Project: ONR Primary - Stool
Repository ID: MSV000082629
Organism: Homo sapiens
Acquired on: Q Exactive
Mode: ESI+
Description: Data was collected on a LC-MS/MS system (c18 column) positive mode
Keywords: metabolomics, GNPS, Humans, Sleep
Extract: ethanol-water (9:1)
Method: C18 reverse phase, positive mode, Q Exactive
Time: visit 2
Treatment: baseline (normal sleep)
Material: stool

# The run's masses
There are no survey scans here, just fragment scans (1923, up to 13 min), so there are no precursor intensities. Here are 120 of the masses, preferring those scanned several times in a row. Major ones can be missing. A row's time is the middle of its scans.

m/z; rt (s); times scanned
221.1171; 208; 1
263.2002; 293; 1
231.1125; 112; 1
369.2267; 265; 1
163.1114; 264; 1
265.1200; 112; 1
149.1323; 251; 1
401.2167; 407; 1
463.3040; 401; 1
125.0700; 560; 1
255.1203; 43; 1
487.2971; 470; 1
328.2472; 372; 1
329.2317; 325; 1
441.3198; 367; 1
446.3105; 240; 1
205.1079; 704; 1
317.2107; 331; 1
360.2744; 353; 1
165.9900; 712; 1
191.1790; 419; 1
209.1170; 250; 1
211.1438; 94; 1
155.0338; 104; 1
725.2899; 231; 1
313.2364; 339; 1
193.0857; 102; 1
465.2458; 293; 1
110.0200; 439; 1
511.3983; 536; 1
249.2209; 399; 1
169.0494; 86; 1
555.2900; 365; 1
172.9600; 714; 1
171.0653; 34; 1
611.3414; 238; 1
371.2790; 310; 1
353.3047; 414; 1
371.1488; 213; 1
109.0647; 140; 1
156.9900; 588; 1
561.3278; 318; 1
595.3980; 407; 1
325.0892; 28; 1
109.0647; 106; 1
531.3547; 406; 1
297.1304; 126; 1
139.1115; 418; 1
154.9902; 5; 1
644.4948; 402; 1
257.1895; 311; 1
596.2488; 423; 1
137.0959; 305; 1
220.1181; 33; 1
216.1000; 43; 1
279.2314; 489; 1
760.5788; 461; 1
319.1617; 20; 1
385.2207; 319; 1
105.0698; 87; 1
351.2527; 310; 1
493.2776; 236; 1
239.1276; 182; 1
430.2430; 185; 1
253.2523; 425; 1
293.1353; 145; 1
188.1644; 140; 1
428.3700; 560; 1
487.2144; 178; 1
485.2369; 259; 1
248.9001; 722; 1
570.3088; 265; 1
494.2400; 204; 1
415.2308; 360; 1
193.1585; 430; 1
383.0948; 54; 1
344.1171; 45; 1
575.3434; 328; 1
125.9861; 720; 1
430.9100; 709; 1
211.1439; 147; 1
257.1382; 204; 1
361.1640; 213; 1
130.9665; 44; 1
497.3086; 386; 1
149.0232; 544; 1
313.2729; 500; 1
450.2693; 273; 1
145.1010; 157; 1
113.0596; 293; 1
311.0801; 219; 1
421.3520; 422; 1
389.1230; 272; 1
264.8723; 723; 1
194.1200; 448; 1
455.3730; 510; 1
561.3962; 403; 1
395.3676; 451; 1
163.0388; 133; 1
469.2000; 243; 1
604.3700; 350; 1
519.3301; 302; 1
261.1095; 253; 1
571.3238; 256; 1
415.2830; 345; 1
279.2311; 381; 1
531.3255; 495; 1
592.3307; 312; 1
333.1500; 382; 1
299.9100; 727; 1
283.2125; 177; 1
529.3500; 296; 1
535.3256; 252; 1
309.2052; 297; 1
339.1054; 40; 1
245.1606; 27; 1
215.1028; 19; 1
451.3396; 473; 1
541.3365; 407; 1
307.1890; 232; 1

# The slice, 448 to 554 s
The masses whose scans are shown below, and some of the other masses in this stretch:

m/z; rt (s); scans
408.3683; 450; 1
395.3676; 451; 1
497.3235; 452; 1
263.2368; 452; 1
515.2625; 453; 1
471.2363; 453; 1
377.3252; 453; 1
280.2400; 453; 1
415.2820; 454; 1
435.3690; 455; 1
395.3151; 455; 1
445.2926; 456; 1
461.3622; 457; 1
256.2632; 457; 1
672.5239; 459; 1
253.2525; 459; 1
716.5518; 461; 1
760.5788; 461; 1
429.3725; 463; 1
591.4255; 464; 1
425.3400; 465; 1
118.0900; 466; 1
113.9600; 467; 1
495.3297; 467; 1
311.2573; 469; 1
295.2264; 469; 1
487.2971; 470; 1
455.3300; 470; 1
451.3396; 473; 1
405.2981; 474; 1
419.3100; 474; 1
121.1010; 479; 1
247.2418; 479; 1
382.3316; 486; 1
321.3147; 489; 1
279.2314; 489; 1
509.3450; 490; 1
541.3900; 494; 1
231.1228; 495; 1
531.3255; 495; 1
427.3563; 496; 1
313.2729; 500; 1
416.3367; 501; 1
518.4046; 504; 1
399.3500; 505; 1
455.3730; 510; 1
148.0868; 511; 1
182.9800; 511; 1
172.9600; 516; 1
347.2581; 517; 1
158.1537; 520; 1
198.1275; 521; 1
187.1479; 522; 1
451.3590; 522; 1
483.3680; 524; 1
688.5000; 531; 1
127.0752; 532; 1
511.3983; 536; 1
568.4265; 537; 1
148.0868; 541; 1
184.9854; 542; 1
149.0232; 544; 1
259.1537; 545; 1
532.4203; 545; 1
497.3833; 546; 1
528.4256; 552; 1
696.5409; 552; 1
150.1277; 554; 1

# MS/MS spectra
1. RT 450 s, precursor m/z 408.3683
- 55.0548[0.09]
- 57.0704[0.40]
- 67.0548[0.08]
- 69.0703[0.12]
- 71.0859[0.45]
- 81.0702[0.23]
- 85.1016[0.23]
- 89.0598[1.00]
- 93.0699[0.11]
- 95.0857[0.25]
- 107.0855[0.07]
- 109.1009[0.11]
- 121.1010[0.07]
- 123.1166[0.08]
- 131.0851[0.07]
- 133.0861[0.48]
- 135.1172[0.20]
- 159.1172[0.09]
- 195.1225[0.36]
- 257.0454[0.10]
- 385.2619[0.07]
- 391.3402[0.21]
[M+NH4]+ of C22H46O5; a weak lead is 2-[2-[2-(2-tetradecoxyethoxy)ethoxy]ethoxy]ethanol, CCCCCCCCCCCCCCOCCOCCOCCOCCO or something close to it. Confidence 0.50. Likely class: Organooxygen compounds.
Fragment ions:
  55.0548: C4H7+
  57.0704: C4H9+
  67.0548: C5H7+
  69.0703: C5H9+
  71.0859: C5H11+
  81.0702: C6H9+
  85.1016: C6H13+
  93.0699: C7H9+
  95.0857: C7H11+
  107.0855: C8H11+
  109.1009: C8H13+
  123.1166: C9H15+
  131.0851: C10H11+
  135.1172: C10H15+
  159.1172: C12H15+
  195.1225: C8H19O5+

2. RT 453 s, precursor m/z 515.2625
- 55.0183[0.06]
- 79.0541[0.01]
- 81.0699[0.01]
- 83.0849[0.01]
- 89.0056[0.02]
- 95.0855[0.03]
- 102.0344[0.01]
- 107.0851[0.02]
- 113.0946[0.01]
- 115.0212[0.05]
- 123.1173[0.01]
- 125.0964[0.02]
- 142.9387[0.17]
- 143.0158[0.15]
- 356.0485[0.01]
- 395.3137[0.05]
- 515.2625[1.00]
Low-mass fragments fit 125.0964 C8H13O+, 123.1173 C9H15+, 107.0851 C8H11+, 95.0855 C7H11+, 81.0699 C6H9+, 79.0541 C6H7+, 55.0183 C3H3O+.

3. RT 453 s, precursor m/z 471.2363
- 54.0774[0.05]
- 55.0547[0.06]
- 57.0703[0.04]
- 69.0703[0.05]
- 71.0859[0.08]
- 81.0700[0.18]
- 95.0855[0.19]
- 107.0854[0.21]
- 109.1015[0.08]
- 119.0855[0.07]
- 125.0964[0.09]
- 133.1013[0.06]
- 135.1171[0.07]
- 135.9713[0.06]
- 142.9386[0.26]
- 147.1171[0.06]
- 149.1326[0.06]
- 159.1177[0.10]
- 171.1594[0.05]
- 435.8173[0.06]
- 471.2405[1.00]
Low-mass fragments fit 149.1326 C11H17+, 147.1171 C11H15+, 135.1171 C10H15+, 133.1013 C10H13+, 125.0964 C8H13O+, 119.0855 C9H11+, 109.1015 C8H13+, 107.0854 C8H11+, 95.0855 C7H11+, 81.0700 C6H9+, 71.0859 C5H11+, 69.0703 C5H9+, 57.0703 C4H9+, 55.0547 C4H7+.

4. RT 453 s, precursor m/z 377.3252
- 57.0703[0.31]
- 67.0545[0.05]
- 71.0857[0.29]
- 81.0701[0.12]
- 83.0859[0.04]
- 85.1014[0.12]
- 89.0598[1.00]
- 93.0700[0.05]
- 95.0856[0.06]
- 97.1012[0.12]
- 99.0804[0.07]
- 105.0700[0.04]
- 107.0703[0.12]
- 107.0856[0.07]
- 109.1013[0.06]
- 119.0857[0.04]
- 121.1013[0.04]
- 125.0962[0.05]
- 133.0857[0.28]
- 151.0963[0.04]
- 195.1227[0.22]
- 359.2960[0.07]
C21H45O5+; most likely C21H44O5 as [M+H]+. No structure assigned. Confidence 0.94. Likely class: Organooxygen compounds.
Fragment ions:
  57.0703: C4H9+
  67.0545: C5H7+
  71.0857: C5H11+
  81.0701: C6H9+
  85.1014: C6H13+
  93.0700: C7H9+
  95.0856: C7H11+
  97.1012: C7H13+
  99.0804: C6H11O+
  107.0703: C4H11O3+
  107.0856: C8H11+
  109.1013: C8H13+
  119.0857: C9H11+
  125.0962: C8H13O+
  151.0963: C6H15O4+
  195.1227: C8H19O5+
Structure candidates for C21H44O5 [M+H]+, most likely first:
  2-[2-[2-(2-tridecoxyethoxy)ethoxy]ethoxy]ethanol, CCCCCCCCCCCCCOCCOCCOCCOCCO 17%
  something else 83%

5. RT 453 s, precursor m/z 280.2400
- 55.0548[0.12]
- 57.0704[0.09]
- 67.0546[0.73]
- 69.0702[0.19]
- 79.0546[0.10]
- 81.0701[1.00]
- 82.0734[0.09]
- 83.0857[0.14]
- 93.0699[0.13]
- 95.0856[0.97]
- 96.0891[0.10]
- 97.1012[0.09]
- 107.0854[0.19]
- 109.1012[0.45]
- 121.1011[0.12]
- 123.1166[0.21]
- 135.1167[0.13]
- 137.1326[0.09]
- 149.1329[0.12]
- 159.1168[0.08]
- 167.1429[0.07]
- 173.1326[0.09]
Low-mass fragments fit 167.1429 C11H19O+, 149.1329 C11H17+, 137.1326 C10H17+, 135.1167 C10H15+, 123.1166 C9H15+, 109.1012 C8H13+, 107.0854 C8H11+, 97.1012 C7H13+, 95.0856 C7H11+, 93.0699 C7H9+, 83.0857 C6H11+, 81.0701 C6H9+, 79.0546 C6H7+, 69.0702 C5H9+, 67.0546 C5H7+, 57.0704 C4H9+.

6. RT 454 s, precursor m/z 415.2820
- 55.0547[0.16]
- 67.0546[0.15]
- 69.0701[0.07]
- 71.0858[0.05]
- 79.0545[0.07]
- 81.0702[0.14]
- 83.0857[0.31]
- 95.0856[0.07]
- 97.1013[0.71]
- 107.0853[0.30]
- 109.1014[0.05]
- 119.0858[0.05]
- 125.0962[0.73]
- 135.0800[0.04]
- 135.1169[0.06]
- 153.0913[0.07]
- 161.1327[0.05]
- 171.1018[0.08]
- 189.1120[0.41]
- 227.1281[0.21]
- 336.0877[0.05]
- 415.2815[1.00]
Comes out with scan 4, and the two masses fit one molecule, C21H44O5, as [M+H]+ there and [M+K]+ here. That would make the ion C21H44KO5+.
Fragment ions:
  55.0547: C4H7+
  67.0546: C5H7+
  69.0701: C5H9+
  71.0858: C5H11+
  79.0545: C6H7+
  81.0702: C6H9+
  83.0857: C6H11+
  95.0856: C7H11+
  97.1013: C7H13+
  107.0853: C8H11+
  109.1014: C8H13+
  119.0858: C9H11+
  125.0962: C8H13O+
  135.0800: C9H11O+
  135.1169: C10H15+
  153.0913: C9H13O2+
  161.1327: C12H17+
  171.1018: C9H15O3+
  189.1120: C9H17O4+
  415.2815: C21H44KO5+ (precursor)

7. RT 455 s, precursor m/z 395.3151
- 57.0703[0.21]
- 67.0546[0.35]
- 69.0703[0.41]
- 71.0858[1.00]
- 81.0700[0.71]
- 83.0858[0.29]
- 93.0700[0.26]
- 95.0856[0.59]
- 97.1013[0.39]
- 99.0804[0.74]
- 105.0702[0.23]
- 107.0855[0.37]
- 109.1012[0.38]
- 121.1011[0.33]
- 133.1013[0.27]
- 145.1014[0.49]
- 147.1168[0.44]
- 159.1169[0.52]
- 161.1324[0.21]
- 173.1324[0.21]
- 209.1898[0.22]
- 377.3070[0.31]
Tentative composition C24H43O4+. Confidence 0.79.
Fragment ions:
  57.0703: C4H9+
  67.0546: C5H7+
  69.0703: C5H9+
  71.0858: C5H11+
  81.0700: C6H9+
  83.0858: C6H11+
  93.0700: C7H9+
  95.0856: C7H11+
  97.1013: C7H13+
  99.0804: C6H11O+
  105.0702: C8H9+
  107.0855: C8H11+
  109.1012: C8H13+
  133.1013: C10H13+
  145.1014: C11H13+
  147.1168: C11H15+
  159.1169: C12H15+
  161.1324: C12H17+
  173.1324: C13H17+
  209.1898: C14H25O+

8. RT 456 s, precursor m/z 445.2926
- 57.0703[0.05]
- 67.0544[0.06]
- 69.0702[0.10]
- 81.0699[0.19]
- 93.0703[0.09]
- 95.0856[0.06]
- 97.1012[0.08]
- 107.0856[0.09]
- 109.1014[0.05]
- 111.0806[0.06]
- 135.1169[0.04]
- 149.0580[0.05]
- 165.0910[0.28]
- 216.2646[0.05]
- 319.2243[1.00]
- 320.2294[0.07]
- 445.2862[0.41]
Tentative composition C25H42NaO5+. Confidence 0.66.
Fragment ions:
  57.0703: C4H9+
  67.0544: C5H7+
  69.0702: C5H9+
  81.0699: C6H9+
  93.0703: C7H9+
  95.0856: C7H11+
  97.1012: C7H13+
  107.0856: C8H11+
  109.1014: C8H13+
  111.0806: C7H11O+
  135.1169: C10H15+
  149.0580: C7H10NaO2+
  165.0910: C10H13O2+
  319.2243: C18H32NaO3+

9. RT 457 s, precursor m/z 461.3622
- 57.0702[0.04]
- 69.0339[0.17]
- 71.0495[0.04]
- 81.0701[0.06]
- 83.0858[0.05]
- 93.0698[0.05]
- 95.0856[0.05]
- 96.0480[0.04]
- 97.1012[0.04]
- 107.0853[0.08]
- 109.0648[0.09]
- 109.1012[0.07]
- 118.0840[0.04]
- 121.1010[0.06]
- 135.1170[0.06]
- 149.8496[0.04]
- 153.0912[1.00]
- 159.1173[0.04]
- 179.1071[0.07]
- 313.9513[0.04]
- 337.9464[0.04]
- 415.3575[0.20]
Composition C29H49O4+; not identified further. Confidence 0.99.
Fragment ions:
  69.0339: C4H5O+
  71.0495: C4H7O+
  81.0701: C6H9+
  83.0858: C6H11+
  93.0698: C7H9+
  95.0856: C7H11+
  97.1012: C7H13+
  107.0853: C8H11+
  109.0648: C7H9O+
  109.1012: C8H13+
  135.1170: C10H15+
  153.0912: C9H13O2+
  159.1173: C12H15+
  179.1071: C11H15O2+
  415.3575: C28H47O2+ loss of CH2O2

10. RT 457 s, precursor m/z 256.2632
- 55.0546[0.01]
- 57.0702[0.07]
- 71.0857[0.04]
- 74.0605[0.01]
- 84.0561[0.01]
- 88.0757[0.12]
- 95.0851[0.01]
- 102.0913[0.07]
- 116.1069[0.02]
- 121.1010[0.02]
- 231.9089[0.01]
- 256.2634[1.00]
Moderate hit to Palmitamide, C(CCCCC)CCCCCCCCCC(N)=O; C16H33NO as [M+H]+. The formula is firmer than the structure. The spectrum does not place double bonds or branches. Class: Fatty Acyls.
Fragment ions:
  55.0546: C4H7+
  57.0702: C4H9+
  71.0857: C5H11+
  74.0605: C3H8NO+
  88.0757: C4H10NO+
  95.0851: C7H11+
  102.0913: C5H12NO+
  116.1069: C6H14NO+
  256.2634: C16H34NO+ (precursor)

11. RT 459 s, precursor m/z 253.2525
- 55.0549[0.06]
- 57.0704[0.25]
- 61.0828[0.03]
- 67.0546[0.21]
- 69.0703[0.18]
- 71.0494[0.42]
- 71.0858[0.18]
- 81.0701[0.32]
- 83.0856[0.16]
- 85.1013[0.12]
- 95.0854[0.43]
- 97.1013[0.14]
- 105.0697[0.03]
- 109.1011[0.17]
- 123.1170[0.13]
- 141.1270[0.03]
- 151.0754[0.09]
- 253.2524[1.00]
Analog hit: stearic acid | CCCCCCCCCCCCCCCCCC(=O)O | [M+H-H2O]+ | delta -14.0157 | -CH2. That gives C17H33O+. The link is tentative.
Fragment ions:
  55.0549: C4H7+
  57.0704: C4H9+
  67.0546: C5H7+
  69.0703: C5H9+
  71.0494: C4H7O+
  71.0858: C5H11+
  81.0701: C6H9+
  83.0856: C6H11+
  85.1013: C6H13+
  95.0854: C7H11+
  97.1013: C7H13+
  109.1011: C8H13+
  123.1170: C9H15+
  253.2524: C17H33O+ (precursor)

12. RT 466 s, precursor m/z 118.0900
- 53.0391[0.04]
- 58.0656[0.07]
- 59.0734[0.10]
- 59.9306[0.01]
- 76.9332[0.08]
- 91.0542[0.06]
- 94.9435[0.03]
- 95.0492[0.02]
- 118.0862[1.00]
No annotation.

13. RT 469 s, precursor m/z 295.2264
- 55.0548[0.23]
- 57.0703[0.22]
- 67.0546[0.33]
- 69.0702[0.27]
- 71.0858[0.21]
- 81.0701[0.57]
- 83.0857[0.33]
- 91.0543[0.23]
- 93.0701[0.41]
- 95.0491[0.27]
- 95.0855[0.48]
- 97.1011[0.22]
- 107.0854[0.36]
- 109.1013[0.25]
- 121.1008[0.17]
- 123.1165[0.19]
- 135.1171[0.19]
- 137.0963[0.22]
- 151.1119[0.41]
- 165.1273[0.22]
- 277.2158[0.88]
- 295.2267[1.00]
C18H31O3+; most likely C18H30O3 as [M+H]+. No structure assigned. Confidence 0.81. Likely class: Fatty Acyls.
Fragment ions:
  55.0548: C4H7+
  57.0703: C4H9+
  67.0546: C5H7+
  69.0702: C5H9+
  71.0858: C5H11+
  81.0701: C6H9+
  83.0857: C6H11+
  91.0543: C7H7+
  93.0701: C7H9+
  95.0491: C6H7O+
  95.0855: C7H11+
  97.1011: C7H13+
  107.0854: C8H11+
  109.1013: C8H13+
  123.1165: C9H15+
  135.1171: C10H15+
  137.0963: C9H13O+
  151.1119: C10H15O+
  165.1273: C11H17O+
  277.2158: C18H29O2+ loss of H2O
  295.2267: C18H31O3+ (precursor)

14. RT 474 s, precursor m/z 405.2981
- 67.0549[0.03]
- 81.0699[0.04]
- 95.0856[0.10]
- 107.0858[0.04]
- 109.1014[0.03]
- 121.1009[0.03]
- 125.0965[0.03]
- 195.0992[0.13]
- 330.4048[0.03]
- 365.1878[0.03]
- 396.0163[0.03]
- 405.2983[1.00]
Low-mass fragments fit 125.0965 C8H13O+, 109.1014 C8H13+, 107.0858 C8H11+, 95.0856 C7H11+, 81.0699 C6H9+.

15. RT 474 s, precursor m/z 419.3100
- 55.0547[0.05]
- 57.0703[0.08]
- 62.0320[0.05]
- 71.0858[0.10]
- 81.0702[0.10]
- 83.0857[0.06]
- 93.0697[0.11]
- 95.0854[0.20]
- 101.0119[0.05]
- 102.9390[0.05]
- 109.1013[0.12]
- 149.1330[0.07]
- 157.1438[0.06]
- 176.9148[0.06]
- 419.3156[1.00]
Low-mass fragments fit 149.1330 C11H17+, 109.1013 C8H13+, 95.0854 C7H11+, 93.0697 C7H9+, 83.0857 C6H11+, 81.0702 C6H9+, 71.0858 C5H11+, 57.0703 C4H9+, 55.0547 C4H7+. Candidate ion formulas, none certain: C21H43N2O6+ 0.32.

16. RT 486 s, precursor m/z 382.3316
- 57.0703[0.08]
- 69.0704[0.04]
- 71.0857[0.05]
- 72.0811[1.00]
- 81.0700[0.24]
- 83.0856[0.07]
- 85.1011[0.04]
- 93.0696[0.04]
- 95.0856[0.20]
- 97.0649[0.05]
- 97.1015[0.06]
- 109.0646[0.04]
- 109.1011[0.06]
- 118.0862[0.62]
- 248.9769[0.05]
A weak lead: FA 18:1 amide of valine, C23H43NO3, [M+H]+. Confidence 0.59.
Fragment ions:
  57.0703: C4H9+
  69.0704: C5H9+
  71.0857: C5H11+
  72.0811: C4H10N+
  81.0700: C6H9+
  83.0856: C6H11+
  85.1011: C6H13+
  93.0696: C7H9+
  95.0856: C7H11+
  97.0649: C6H9O+
  97.1015: C7H13+
  109.0646: C7H9O+
  109.1011: C8H13+
  118.0862: C5H12NO2+

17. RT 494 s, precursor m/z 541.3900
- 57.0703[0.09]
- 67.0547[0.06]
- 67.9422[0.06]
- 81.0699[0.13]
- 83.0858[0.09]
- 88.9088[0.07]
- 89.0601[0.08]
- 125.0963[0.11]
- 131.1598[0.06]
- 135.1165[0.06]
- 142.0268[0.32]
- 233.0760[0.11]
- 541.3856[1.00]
Low-mass fragments fit 135.1165 C10H15+, 125.0963 C8H13O+, 89.0601 C4H9O2+, 83.0858 C6H11+, 81.0699 C6H9+, 67.0547 C5H7+, 57.0703 C4H9+. Commonly read as 89.0601 (polyethylene glycol unit), though other structures fit.

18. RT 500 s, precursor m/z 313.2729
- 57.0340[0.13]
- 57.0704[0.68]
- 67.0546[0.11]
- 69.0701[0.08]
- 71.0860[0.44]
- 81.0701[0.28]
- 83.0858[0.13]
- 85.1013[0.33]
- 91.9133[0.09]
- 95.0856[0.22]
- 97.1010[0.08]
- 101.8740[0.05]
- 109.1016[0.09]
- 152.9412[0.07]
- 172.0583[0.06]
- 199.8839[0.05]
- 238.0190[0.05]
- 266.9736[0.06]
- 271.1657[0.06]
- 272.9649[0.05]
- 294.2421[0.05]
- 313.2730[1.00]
Probably MG 16:0, C19H38O4, as [M+H-H2O]+. Confidence 0.81.
Fragment ions:
  57.0340: C3H5O+
  57.0704: C4H9+
  67.0546: C5H7+
  69.0701: C5H9+
  71.0860: C5H11+
  81.0701: C6H9+
  83.0858: C6H11+
  85.1013: C6H13+
  95.0856: C7H11+
  97.1010: C7H13+
  109.1016: C8H13+
  313.2730: C19H37O3+ (precursor)

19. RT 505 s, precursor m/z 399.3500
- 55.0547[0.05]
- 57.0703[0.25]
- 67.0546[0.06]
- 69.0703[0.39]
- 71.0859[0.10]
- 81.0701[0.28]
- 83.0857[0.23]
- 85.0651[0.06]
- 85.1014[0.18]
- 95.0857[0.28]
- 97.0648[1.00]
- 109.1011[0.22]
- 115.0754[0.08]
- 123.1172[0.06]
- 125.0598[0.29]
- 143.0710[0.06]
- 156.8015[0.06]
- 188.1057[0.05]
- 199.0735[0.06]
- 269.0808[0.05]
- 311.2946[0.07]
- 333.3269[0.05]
Low-mass fragments fit 125.0598 C7H9O2+, 123.1172 C9H15+, 115.0754 C6H11O2+, 109.1011 C8H13+, 97.0648 C6H9O+, 95.0857 C7H11+, 85.1014 C6H13+, 85.0651 C5H9O+, 83.0857 C6H11+, 81.0701 C6H9+, 71.0859 C5H11+, 69.0703 C5H9+, 67.0546 C5H7+, 57.0703 C4H9+, 55.0547 C4H7+.

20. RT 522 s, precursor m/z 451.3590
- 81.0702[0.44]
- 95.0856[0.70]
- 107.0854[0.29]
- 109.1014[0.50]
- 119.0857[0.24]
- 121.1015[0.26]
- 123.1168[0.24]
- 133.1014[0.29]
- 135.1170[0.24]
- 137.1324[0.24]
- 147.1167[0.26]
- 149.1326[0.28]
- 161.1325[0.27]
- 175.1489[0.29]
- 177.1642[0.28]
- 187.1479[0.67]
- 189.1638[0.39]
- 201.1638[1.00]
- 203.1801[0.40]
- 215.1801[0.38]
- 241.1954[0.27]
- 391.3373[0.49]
Low-mass fragments fit 161.1325 C12H17+, 149.1326 C11H17+, 147.1167 C11H15+, 137.1324 C10H17+, 135.1170 C10H15+, 133.1014 C10H13+, 123.1168 C9H15+, 119.0857 C9H11+, 109.1014 C8H13+, 107.0854 C8H11+, 95.0856 C7H11+, 81.0702 C6H9+.

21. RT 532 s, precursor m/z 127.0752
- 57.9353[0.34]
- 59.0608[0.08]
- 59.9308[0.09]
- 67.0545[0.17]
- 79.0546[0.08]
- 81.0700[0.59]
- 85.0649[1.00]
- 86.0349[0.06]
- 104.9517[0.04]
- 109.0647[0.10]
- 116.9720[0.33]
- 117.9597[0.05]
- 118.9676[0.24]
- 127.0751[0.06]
C7H11O2+; most likely C7H10O2 as [M+H]+. No structure assigned. Confidence 0.90.
Fragment ions:
  67.0545: C5H7+ loss of C2H4O2
  79.0546: C6H7+ loss of CH4O2
  81.0700: C6H9+ loss of CH2O2
  85.0649: C5H9O+ loss of C2H2O
  109.0647: C7H9O+ loss of H2O
  127.0751: C7H11O2+ (precursor)
Structure candidates for C7H10O2 [M+H]+, most likely first:
  CC1CC(C)C(=O)C1=O 33%
  2-acetyl-2-methylcyclobutan-1-one, CC(=O)C1(C)CCC1=O 8%
  1-(2-methylcyclopropyl)propane-1,2-dione, CC(=O)C(=O)C1CC1C 6%
  something else 53%

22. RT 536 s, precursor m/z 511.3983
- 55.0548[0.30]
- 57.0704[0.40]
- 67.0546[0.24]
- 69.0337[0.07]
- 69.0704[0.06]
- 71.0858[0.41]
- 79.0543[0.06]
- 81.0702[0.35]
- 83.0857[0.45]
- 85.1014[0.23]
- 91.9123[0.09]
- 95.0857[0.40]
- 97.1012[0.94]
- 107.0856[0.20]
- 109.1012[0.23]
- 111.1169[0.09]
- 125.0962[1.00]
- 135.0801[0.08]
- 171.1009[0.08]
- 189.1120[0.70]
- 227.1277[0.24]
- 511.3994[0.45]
Tentative composition C30H55O6+. Confidence 0.81. Likely class: Glycerolipids.
Fragment ions:
  55.0548: C4H7+
  57.0704: C4H9+
  67.0546: C5H7+
  69.0337: C4H5O+
  69.0704: C5H9+
  71.0858: C5H11+
  79.0543: C6H7+
  81.0702: C6H9+
  83.0857: C6H11+
  85.1014: C6H13+
  95.0857: C7H11+
  97.1012: C7H13+
  107.0856: C8H11+
  109.1012: C8H13+
  111.1169: C8H15+
  125.0962: C8H13O+
  135.0801: C9H11O+
  171.1009: C9H15O3+
  189.1120: C9H17O4+
  227.1277: C12H19O4+
  511.3994: C30H55O6+ (precursor)

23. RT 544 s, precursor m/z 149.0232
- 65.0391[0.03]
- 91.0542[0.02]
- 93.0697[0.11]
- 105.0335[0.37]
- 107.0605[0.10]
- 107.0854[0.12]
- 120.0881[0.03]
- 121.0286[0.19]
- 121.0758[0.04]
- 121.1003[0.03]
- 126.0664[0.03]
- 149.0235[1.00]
Composition C8H5O3+; not identified further. Confidence 0.98.
Fragment ions:
  65.0391: C5H5+ loss of C3O3
  105.0335: C7H5O+ loss of CO2
  121.0286: C7H5O2+ loss of CO
  149.0235: C8H5O3+ (precursor)

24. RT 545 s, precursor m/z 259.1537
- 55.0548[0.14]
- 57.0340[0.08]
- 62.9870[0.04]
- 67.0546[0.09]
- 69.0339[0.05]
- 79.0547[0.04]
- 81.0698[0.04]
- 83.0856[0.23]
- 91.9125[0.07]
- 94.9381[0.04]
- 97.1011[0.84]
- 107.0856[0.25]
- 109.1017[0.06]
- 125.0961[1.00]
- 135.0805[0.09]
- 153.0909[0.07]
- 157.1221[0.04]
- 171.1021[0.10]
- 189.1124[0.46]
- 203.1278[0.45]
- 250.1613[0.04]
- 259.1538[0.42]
C13H23O5+; most likely C13H22O5 as [M+H]+. No structure assigned. Confidence 0.87. Likely class: Fatty Acyls.
Fragment ions:
  55.0548: C4H7+
  57.0340: C3H5O+
  67.0546: C5H7+
  69.0339: C4H5O+
  79.0547: C6H7+
  81.0698: C6H9+
  83.0856: C6H11+
  97.1011: C7H13+
  107.0856: C8H11+
  109.1017: C8H13+
  125.0961: C8H13O+
  135.0805: C9H11O+
  153.0909: C9H13O2+
  157.1221: C9H17O2+
  171.1021: C9H15O3+ loss of C4H8O2
  189.1124: C9H17O4+ loss of C4H6O
  203.1278: C10H19O4+ loss of C3H4O
  259.1538: C13H23O5+ (precursor)
Structure candidates for C13H22O5 [M+H]+, most likely first:
  COC(=O)CCCCCCCC(=O)OCC1CO1 (in silico) 5%
  9-[(3-methyloxiran-2-yl)methoxy]-9-oxononanoic acid, CC1OC1COC(=O)CCCCCCCC(=O)O 4%
  10-(oxiran-2-ylmethoxy)-10-oxodecanoic acid, O=C(O)CCCCCCCCC(=O)OCC1CO1 3%
  something else 88%

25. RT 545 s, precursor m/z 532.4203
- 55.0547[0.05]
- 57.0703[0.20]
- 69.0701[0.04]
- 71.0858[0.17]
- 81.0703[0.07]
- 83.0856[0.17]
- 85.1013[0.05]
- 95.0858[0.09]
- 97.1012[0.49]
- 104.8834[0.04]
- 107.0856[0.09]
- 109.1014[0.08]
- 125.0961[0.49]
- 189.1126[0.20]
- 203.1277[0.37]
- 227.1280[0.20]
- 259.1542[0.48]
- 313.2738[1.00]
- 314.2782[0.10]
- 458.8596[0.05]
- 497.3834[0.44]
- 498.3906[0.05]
C29H58NO7+; most likely C29H54O7 as [M+NH4]+. No structure assigned. Confidence 0.99. Likely class: Glycerolipids.
Fragment ions:
  55.0547: C4H7+
  57.0703: C4H9+
  71.0858: C5H11+
  81.0703: C6H9+
  83.0856: C6H11+
  85.1013: C6H13+
  95.0858: C7H11+
  97.1012: C7H13+
  107.0856: C8H11+
  109.1014: C8H13+
  125.0961: C8H13O+
  189.1126: C9H17O4+
  203.1277: C10H19O4+
  227.1280: C12H19O4+
  259.1542: C13H23O5+
  313.2738: C19H37O3+
  497.3834: C29H53O6+ loss of H2O + NH3
Structure candidates for C29H54O7 [M+NH4]+, most likely first:
  CCCCCCCCCCCCCCCC(=O)OCC(CO)OC(=O)CCCCCCCC(=O)OC (in silico) 5%
  CCCCCCCCCCCCCCCC(=O)OC(CO)COC(=O)CCCCCCCC(=O)OC (in silico) 5%
  something else 90%

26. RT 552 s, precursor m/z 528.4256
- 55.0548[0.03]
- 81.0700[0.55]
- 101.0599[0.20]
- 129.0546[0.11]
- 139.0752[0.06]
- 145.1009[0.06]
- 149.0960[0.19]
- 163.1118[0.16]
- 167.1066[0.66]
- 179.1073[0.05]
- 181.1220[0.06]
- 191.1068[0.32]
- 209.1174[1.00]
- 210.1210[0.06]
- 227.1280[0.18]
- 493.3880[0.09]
C30H58NO6+; most likely C30H54O6 as [M+NH4]+. No structure assigned. Confidence 0.96.
Fragment ions:
  81.0700: C6H9+
  101.0599: C5H9O2+
  129.0546: C6H9O3+
  139.0752: C8H11O2+
  145.1009: C11H13+
  149.0960: C10H13O+
  163.1118: C11H15O+
  167.1066: C10H15O2+
  179.1073: C11H15O2+
  181.1220: C11H17O2+
  191.1068: C12H15O2+
  209.1174: C12H17O3+
  227.1280: C12H19O4+
  493.3880: C30H53O5+ loss of H2O + NH3

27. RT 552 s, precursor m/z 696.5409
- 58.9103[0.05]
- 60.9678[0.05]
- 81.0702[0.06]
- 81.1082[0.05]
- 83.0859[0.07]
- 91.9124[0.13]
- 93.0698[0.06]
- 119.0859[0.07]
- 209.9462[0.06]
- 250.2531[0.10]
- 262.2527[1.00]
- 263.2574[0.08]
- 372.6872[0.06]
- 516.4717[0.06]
Probably HexCer 34:3;O2, C40H73NO8, as [M+H]+. Confidence 0.85.
Fragment ions:
  81.0702: C6H9+
  83.0859: C6H11+
  93.0698: C7H9+
  119.0859: C9H11+
  250.2531: C17H32N+
  262.2527: C18H32N+

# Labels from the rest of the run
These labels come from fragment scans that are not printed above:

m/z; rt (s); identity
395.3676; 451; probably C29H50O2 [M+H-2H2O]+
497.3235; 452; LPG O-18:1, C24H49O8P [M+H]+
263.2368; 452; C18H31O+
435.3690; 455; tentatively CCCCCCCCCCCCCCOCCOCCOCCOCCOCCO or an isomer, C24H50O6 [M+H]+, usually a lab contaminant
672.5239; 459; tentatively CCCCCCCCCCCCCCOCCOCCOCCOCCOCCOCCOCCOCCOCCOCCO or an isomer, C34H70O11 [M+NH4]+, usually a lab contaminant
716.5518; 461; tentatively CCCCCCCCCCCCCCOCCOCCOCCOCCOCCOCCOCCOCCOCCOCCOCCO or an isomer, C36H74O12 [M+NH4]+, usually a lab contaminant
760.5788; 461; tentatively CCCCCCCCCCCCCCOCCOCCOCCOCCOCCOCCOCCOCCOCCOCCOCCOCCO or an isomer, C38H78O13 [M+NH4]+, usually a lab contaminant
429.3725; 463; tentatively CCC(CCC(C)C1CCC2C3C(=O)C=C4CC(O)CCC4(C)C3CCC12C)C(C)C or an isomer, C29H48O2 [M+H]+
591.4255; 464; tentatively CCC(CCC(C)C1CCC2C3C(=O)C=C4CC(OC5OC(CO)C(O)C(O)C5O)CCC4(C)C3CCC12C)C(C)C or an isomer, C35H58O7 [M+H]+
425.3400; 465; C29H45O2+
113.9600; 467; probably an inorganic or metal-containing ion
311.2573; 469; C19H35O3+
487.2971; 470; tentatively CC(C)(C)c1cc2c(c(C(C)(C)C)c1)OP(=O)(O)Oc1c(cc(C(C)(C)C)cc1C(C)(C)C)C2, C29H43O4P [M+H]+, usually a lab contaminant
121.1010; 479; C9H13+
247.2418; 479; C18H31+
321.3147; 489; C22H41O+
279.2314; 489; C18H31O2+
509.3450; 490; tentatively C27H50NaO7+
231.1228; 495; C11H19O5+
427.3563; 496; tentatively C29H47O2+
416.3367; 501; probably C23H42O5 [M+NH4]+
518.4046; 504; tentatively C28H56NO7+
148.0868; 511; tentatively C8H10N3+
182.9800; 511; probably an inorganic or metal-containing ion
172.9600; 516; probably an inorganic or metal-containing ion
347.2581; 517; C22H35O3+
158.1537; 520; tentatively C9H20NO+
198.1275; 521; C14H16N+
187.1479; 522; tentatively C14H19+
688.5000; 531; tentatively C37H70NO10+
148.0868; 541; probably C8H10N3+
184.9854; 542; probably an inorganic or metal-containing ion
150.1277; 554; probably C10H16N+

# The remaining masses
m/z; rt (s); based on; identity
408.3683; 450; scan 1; tentatively 2-[2-[2-(2-tetradecoxyethoxy)ethoxy]ethoxy]ethanol or an isomer, C22H46O5 [M+NH4]+, usually a lab contaminant
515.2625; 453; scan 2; not assigned
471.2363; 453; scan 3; not assigned
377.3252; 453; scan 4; probably C21H44O5 [M+H]+
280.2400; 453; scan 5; not assigned
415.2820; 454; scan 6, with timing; probably [M+K]+ of the molecule that gives 377.3252 (C21H44O5)
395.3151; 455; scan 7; tentatively C24H43O4+
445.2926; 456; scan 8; tentatively C25H42NaO5+
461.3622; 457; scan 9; C29H49O4+
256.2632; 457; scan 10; tentatively Palmitamide or an isomer, C16H33NO [M+H]+, usually a lab contaminant
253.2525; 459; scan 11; C17H33O+
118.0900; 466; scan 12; not assigned
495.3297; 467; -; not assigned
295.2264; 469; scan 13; probably C18H30O3 [M+H]+
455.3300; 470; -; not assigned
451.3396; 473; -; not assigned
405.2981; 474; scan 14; not assigned
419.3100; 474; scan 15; not assigned
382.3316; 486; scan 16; tentatively FA 18:1 amide of valine, C23H43NO3 [M+H]+
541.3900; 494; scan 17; not assigned
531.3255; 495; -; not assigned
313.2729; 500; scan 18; likely MG 16:0, C19H38O4 [M+H-H2O]+
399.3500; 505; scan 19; not assigned
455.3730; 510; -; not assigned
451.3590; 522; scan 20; not assigned
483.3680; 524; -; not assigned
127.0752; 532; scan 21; probably C7H10O2 [M+H]+
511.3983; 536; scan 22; tentatively C30H55O6+
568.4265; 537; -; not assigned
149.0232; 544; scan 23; C8H5O3+
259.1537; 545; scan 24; probably C13H22O5 [M+H]+
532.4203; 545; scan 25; probably C29H54O7 [M+NH4]+
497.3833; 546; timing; probably [M+H-H2O]+ of the molecule that gives 532.4203 (C29H54O7)
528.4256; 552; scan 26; probably C30H54O6 [M+NH4]+
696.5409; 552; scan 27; likely HexCer 34:3;O2, C40H73NO8 [M+H]+

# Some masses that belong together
- At 453 s, 2 masses probably come from one molecule, C21H44O5: 377.3252 [M+H]+ and 415.2820 [M+K]+.
- At 545 s, 2 masses probably come from one molecule, C29H54O7: 532.4203 [M+NH4]+ and 497.3833 [M+H-H2O]+.